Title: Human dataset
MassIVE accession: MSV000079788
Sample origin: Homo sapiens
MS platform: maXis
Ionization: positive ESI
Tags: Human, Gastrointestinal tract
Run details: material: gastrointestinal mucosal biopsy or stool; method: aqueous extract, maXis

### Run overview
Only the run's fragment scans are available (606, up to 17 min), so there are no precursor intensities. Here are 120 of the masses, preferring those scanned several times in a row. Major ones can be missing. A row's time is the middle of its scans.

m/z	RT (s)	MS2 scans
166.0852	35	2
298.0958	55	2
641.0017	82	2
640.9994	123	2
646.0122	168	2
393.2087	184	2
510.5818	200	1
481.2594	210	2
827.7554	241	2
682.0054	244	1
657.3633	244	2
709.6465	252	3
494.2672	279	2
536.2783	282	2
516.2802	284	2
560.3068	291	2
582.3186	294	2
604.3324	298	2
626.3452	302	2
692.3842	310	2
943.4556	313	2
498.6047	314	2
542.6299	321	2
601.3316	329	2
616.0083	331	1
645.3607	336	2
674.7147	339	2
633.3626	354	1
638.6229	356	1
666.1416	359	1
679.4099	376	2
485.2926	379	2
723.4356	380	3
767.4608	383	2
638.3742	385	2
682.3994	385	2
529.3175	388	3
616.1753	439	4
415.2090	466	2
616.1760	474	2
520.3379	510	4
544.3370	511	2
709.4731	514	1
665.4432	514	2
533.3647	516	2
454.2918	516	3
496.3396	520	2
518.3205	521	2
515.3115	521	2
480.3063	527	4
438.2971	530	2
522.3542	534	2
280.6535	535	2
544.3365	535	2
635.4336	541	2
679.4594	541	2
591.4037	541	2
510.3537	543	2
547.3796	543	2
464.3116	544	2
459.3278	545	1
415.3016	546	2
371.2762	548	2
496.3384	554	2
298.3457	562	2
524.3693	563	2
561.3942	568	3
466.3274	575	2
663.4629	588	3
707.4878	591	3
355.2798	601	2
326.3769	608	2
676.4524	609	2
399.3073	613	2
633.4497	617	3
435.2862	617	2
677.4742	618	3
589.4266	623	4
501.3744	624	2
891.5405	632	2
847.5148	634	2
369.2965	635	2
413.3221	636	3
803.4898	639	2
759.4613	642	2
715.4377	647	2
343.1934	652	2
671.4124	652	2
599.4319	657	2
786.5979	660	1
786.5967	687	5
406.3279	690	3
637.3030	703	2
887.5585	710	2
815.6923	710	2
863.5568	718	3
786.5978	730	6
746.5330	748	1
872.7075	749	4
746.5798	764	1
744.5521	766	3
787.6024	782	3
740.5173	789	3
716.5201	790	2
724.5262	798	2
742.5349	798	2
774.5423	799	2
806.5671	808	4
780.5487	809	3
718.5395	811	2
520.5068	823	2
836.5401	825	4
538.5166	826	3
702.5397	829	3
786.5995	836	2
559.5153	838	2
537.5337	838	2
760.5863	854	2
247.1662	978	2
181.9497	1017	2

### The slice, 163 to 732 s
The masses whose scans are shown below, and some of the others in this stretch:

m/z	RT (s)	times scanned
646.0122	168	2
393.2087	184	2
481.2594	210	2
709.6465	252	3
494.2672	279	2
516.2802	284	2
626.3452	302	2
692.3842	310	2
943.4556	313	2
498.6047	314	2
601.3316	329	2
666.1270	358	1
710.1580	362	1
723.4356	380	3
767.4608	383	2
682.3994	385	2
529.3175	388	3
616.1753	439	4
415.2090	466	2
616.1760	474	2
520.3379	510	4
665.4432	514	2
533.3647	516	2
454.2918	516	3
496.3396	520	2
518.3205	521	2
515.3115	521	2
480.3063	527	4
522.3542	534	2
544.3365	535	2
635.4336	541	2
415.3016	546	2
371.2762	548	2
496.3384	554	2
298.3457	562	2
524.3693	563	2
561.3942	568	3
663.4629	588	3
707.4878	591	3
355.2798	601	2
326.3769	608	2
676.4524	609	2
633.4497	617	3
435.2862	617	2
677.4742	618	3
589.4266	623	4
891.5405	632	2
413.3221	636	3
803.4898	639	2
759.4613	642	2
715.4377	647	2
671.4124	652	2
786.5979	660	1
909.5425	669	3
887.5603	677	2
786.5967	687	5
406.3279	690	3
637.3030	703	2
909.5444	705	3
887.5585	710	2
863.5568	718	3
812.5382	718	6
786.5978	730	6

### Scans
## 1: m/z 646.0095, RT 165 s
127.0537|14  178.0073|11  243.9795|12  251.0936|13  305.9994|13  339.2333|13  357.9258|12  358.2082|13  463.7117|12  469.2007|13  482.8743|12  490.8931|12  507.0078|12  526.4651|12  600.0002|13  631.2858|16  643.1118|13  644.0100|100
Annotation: Precursor loses CH2O2 to 600.0002. Small ions: 127.0537 C10H7+.

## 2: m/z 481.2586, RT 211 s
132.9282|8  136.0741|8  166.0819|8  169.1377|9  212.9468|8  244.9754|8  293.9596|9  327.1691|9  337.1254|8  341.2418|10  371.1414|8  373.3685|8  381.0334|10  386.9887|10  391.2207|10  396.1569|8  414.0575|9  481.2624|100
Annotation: Ion formula probably C20H42NaO11+. Another ion of the same compound would help confirm this.

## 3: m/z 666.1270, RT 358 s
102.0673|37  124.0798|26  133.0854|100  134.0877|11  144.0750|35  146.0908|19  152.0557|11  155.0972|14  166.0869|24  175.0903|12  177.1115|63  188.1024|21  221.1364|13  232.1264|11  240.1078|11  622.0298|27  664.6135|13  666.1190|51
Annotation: Small ions: 146.0908 C5H12N3O2+, 144.0750 C5H10N3O2+.

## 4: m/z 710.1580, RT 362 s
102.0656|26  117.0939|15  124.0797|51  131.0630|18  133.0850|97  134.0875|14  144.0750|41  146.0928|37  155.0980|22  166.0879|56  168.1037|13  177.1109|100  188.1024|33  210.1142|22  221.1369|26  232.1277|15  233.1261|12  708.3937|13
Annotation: Small ions: 144.0750 C5H10N3O2+.

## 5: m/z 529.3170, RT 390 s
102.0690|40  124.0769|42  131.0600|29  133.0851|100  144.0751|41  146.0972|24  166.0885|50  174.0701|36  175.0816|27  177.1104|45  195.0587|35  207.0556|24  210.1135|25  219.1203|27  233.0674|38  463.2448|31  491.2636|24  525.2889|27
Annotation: Small ions: 146.0972 C10H12N+, 144.0751 C5H10N3O2+.

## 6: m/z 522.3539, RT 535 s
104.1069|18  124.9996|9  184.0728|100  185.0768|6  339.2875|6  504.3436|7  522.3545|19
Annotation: Fragments are those of a lysophosphatidylcholine. Mass fits LPC 18:1, C26H52NO7P, as [M+H]+.
Peak formulas, by exact mass: 522.3545: C26H53NO7P+ (precursor); 504.3436: C26H51NO6P+; 339.2875: C21H39O3+; 184.0728: C5H15NO4P+; 124.9996: C2H6O4P+; 104.1069: C5H14NO+

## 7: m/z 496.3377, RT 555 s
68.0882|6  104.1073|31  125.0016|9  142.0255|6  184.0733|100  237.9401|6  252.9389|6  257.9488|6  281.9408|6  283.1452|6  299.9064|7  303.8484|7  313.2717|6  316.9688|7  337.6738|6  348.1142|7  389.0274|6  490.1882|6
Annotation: Lipid: LPC 16:0 (C24H50NO7P, [M+H]+).
Peak formulas, by exact mass: 313.2717: C19H37O3+; 184.0733: C5H15NO4P+; 142.0255: C2H9NO4P+; 104.1073: C5H14NO+

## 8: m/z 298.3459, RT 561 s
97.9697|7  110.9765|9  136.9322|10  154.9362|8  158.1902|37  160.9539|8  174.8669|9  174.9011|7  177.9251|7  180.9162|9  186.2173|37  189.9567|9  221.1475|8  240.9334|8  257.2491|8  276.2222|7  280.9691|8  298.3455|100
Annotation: The ion is C20H44N+.

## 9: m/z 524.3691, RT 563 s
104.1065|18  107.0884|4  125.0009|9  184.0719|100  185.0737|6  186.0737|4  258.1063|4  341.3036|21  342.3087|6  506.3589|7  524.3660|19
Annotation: Level 3: LPC 18:0 | C26H54NO7P | [M+H]+. The spectrum gives chain length, not branching or attachment site.
Peak formulas, by exact mass: 524.3660: C26H55NO7P+ (precursor); 506.3589: C26H53NO6P+; 341.3036: C21H41O3+; 184.0719: C5H15NO4P+; 104.1065: C5H14NO+

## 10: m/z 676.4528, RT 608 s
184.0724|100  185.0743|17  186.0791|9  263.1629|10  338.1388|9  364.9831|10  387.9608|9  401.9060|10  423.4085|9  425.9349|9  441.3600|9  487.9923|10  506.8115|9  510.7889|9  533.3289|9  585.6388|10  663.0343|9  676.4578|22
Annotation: Ion formula probably C35H67NO9P+. Estimated probability 0.75. Class: Glycerophospholipids.
Peak formulas, by exact mass: 676.4578: C35H67NO9P+ (precursor); 441.3600: C26H49O5+; 263.1629: C16H23O3+; 184.0724: C5H15NO4P+

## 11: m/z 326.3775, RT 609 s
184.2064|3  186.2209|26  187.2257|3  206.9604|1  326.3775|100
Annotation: Tentatively Didecyl-dimethylammonium, CCCCCCCCCC[N+](C)(C)CCCCCCCCCC or a related isomer (C22H48N, [M]+). Estimated probability 0.58. Class: Organonitrogen compounds.
Peak formulas, by exact mass: 326.3775: C22H48N+ (precursor); 186.2209: C12H28N+; 184.2064: C12H26N+

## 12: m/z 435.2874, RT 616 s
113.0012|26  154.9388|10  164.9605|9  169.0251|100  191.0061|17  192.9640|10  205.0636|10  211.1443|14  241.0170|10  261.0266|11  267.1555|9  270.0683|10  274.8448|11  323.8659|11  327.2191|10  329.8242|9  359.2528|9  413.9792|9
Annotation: Likely formula C22H43O6P ([M+H]+, ion C22H44O6P+). A better scan would help confirm this. Estimated probability 0.90.
Candidates for C22H43O6P [M+H]+, with the chance of each: CCCCCCCCC=CCCCCCCC=COCC(O)COP(=O)(O)OC (in silico), p=0.12; none of these, p=0.88
Peak formulas, by exact mass: 211.1443: C9H24O3P+; 169.0251: C4H10O5P+

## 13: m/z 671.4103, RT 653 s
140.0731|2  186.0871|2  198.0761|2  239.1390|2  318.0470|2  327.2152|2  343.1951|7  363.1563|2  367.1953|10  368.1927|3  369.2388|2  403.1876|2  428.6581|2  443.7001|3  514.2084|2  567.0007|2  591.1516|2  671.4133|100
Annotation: No confident match or formula.

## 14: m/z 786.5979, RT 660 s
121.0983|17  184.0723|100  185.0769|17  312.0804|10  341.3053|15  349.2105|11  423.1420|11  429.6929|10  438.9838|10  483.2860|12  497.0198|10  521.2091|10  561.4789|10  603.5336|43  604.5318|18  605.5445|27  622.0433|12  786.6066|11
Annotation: Fragments are those of a phosphatidylcholine. Mass fits PC 36:2, C44H84NO8P, as [M+H]+. Sum composition; the individual chains are not resolved.
Peak formulas, by exact mass: 786.6066: C44H85NO8P+ (precursor); 603.5336: C39H71O4+; 349.2105: C17H34O5P+; 341.3053: C21H41O3+; 184.0723: C5H15NO4P+

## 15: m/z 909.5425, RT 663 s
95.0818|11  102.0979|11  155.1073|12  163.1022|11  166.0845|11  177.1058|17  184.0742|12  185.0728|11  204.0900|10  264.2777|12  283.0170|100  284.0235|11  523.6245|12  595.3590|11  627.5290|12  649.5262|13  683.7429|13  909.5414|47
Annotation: Likely the lipid PI 38:4 (C47H83O13P, [M+Na]+). Estimated probability 0.75.
Peak formulas, by exact mass: 909.5414: C47H83NaO13P+ (precursor); 155.1073: C9H15O2+

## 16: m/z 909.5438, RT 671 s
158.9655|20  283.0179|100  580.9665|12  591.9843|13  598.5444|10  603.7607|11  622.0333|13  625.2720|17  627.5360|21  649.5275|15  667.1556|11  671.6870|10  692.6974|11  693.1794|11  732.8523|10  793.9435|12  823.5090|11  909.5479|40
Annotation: Likely formula C47H83O13P ([M+Na]+, ion C47H83NaO13P+). Estimated probability 0.75. Class: Glycerophospholipids.
Peak formulas, by exact mass: 909.5479: C47H83NaO13P+ (precursor); 627.5360: C41H71O4+; 625.2720: C29H47NaO11P+; 283.0179: C6H13NaO9P+

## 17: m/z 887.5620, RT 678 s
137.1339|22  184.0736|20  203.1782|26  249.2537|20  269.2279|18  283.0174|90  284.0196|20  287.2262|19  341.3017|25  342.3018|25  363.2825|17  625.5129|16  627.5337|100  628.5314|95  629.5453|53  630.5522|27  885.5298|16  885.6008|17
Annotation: Likely the lipid PI 38:4 (C47H83O13P, [M+H]+). Estimated probability 0.75.
Peak formulas, by exact mass: 627.5337: C41H71O4+; 341.3017: C21H41O3+; 269.2279: C20H29+; 203.1782: C15H23+

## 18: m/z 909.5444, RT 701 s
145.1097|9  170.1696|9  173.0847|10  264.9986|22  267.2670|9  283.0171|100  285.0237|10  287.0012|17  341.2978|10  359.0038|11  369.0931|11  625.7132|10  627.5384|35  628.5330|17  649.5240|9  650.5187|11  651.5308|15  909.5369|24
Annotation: Likely the lipid PI 38:4 (C47H83O13P, [M+Na]+). Estimated probability 0.75.
Peak formulas, by exact mass: 909.5369: C47H83NaO13P+ (precursor); 627.5384: C36H77NaO4P+; 267.2670: C18H35O+

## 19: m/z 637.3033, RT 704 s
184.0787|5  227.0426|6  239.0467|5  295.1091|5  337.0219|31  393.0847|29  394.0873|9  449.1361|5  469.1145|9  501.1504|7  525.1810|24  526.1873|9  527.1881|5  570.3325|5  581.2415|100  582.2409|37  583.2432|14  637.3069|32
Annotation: Ion formula probably C33H51O8P2+. Estimated probability 0.58.
Candidates for C33H50O8P2 [M+H]+, with the chance of each: CC(C)(C)c1ccc(OP2(=O)OCC3(CO2)COP(=O)(Oc2ccc(C(C)(C)C)cc2C(C)(C)C)OC3)c(C(C)(C)C)c1, p=0.47; none of these, p=0.53
Peak formulas, by exact mass: 637.3069: C33H51O8P2+ (precursor); 581.2415: C29H43O8P2+; 525.1810: C25H35O8P2+; 469.1145: C21H27O8P2+; 393.0847: C15H23O8P2+

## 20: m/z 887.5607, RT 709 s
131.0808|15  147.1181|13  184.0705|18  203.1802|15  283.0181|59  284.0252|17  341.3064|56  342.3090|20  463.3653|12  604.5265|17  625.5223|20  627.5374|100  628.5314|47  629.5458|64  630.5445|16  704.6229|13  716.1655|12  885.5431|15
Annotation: Appears at about the same time as scan 18, and the two masses fit one molecule, C47H83O13P, as [M+Na]+ there and [M+H]+ here. So this ion is probably C47H84O13P+.
Peak formulas, by exact mass: 629.5458: C41H73O4+; 627.5374: C41H71O4+; 625.5223: C41H69O4+; 341.3064: C21H41O3+; 283.0181: C8H12O9P+; 203.1802: C15H23+

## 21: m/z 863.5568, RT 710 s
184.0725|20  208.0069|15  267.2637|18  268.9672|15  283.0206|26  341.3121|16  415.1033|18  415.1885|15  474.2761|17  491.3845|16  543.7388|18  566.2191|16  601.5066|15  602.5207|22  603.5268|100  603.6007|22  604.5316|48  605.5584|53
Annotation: A weak lead: PI 36:2, C45H83O13P, [M+H]+. A better scan would help confirm this. Estimated probability 0.64.
Peak formulas, by exact mass: 605.5584: C36H78O4P+; 491.3845: C27H56O5P+; 268.9672: C6H6O10P+

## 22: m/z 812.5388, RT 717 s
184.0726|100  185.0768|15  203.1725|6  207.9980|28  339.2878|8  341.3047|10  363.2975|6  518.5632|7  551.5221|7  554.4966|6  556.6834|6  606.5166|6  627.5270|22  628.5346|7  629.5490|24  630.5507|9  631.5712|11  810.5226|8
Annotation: Likely formula C44H78NO10P ([M+H]+, ion C44H79NO10P+). Estimated probability 0.75. Class: Glycerophospholipids.
Peak formulas, by exact mass: 629.5490: C41H73O4+; 518.5632: C36H72N+; 341.3047: C21H41O3+; 339.2878: C21H39O3+; 184.0726: C5H15NO4P+

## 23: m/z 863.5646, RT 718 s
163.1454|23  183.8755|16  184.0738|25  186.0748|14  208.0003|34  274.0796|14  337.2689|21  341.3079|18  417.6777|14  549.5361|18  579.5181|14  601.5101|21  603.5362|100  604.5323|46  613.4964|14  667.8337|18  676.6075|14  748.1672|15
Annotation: Likely formula C45H83O13P ([M+H]+, ion C45H84O13P+). Estimated probability 0.75. Class: Glycerophospholipids.
Peak formulas, by exact mass: 613.4964: C36H70O5P+; 603.5362: C39H71O4+; 549.5361: C40H69+

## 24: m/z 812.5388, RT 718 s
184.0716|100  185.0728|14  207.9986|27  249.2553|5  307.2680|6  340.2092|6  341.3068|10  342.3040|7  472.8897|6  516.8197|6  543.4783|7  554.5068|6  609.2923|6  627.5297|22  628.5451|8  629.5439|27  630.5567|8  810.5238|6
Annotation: Likely formula C44H78NO10P ([M+H]+, ion C44H79NO10P+). Estimated probability 0.75. Class: Glycerophospholipids.
Peak formulas, by exact mass: 543.4783: C36H63O3+; 340.2092: C18H30NO5+; 249.2553: C18H33+; 207.9986: C5H7NO6P+; 184.0716: C5H15NO4P+

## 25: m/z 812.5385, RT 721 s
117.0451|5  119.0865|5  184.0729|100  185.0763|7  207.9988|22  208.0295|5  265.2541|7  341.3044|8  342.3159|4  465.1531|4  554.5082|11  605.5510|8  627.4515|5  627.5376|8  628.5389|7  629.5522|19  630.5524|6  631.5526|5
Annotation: Likely the lipid PS 38:4 (C44H78NO10P, [M+H]+). Estimated probability 0.75.
Peak formulas, by exact mass: 629.5522: C41H73O4+; 628.5389: C37H75NO4P+; 627.5376: C41H71O4+; 605.5510: C39H73O4+; 342.3159: C24H40N+; 341.3044: C21H41O3+; 265.2541: C18H33O+; 207.9988: C5H7NO6P+; 184.0729: C5H15NO4P+; 119.0865: C9H11+

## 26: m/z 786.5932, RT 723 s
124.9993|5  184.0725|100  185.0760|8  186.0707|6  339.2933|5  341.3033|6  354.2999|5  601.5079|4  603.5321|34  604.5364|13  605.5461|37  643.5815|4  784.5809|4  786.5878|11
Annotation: The ion is C44H85NO8P+. Estimated probability 0.98. Class: Glycerophospholipids.
Peak formulas, by exact mass: 605.5461: C39H73O4+; 603.5321: C39H71O4+; 354.2999: C21H40NO3+; 341.3033: C21H41O3+; 184.0725: C5H15NO4P+; 124.9993: C2H6O4P+

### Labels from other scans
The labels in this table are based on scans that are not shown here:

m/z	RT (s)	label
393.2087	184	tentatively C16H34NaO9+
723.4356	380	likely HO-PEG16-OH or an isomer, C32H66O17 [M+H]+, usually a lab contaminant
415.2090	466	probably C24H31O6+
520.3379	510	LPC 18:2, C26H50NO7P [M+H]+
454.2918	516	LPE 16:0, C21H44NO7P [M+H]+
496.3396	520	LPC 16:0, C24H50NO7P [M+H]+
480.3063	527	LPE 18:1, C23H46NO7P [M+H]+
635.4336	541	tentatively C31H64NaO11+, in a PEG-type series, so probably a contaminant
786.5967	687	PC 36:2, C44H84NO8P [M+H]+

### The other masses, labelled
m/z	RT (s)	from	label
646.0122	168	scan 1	unknown
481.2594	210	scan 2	tentatively C20H42NaO11+
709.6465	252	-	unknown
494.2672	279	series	probably a PEG-type polymer or detergent, one of a series with steps of C2H4O
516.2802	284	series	probably a PEG-type polymer or detergent, one of a series with steps of C2H4O
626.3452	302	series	probably a PEG-type polymer or detergent, one of a series with steps of C2H4O
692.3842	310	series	probably a PEG-type polymer or detergent, one of a series with steps of C2H4O
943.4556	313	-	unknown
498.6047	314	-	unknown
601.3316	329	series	probably a PEG-type polymer or detergent, one of a series with steps of C2H4O
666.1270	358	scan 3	unknown
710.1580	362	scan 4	unknown
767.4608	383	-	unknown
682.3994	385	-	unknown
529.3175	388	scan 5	unknown
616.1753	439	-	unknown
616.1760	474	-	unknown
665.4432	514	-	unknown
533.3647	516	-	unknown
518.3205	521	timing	probably [M+Na]+ of the molecule that gives 496.3396 (LPC 16:0)
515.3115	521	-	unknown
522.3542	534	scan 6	LPC 18:1, C26H52NO7P [M+H]+
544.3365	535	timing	probably [M+Na]+ of the molecule that gives 522.3542 (LPC 18:1)
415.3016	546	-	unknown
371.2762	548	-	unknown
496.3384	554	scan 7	LPC 16:0, C24H50NO7P [M+H]+
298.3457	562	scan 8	probably C20H44N+
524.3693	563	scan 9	LPC 18:0, C26H54NO7P [M+H]+
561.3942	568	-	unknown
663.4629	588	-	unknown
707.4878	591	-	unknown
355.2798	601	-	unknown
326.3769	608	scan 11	tentatively Didecyl-dimethylammonium or an isomer, C22H48N [M]+, usually a lab contaminant
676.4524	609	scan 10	tentatively C35H67NO9P+
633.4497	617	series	probably a PEG-type polymer or detergent, one of a series with steps of C2H4O
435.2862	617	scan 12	probably C22H43O6P [M+H]+
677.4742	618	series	probably a PEG-type polymer or detergent, one of a series with steps of C2H4O
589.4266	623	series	probably a PEG-type polymer or detergent, one of a series with steps of C2H4O
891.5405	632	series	probably a PEG-type polymer or detergent, one of a series with steps of C2H4O
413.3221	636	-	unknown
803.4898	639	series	probably a PEG-type polymer or detergent, one of a series with steps of C2H4O
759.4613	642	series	probably a PEG-type polymer or detergent, one of a series with steps of C2H4O
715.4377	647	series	probably a PEG-type polymer or detergent, one of a series with steps of C2H4O
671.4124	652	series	probably a PEG-type polymer or detergent, one of a series with steps of C2H4O
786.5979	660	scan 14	PC 36:2, C44H84NO8P [M+H]+
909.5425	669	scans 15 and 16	likely PI 38:4, C47H83O13P [M+Na]+
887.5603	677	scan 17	likely PI 38:4, C47H83O13P [M+H]+
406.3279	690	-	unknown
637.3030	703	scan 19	tentatively C33H51O8P2+
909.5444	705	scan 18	likely PI 38:4, C47H83O13P [M+Na]+
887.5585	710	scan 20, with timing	probably [M+H]+ of the molecule that gives 909.5444 (likely PI 38:4)
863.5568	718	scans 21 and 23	tentatively PI 36:2, C45H83O13P [M+H]+
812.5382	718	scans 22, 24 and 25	likely PS 38:4, C44H78NO10P [M+H]+
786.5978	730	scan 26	C44H85NO8P+

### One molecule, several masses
- At 520 s, 2 masses probably come from one molecule, LPC 16:0 (C24H50NO7P): 496.3396 [M+H]+ and 518.3205 [M+Na]+.
- At 534 s, 2 masses probably come from one molecule, LPC 18:1 (C26H52NO7P): 522.3542 [M+H]+ and 544.3365 [M+Na]+.
- At 705 s, 2 masses probably come from one molecule, likely PI 38:4 (C47H83O13P): 909.5444 [M+Na]+ and 887.5585 [M+H]+.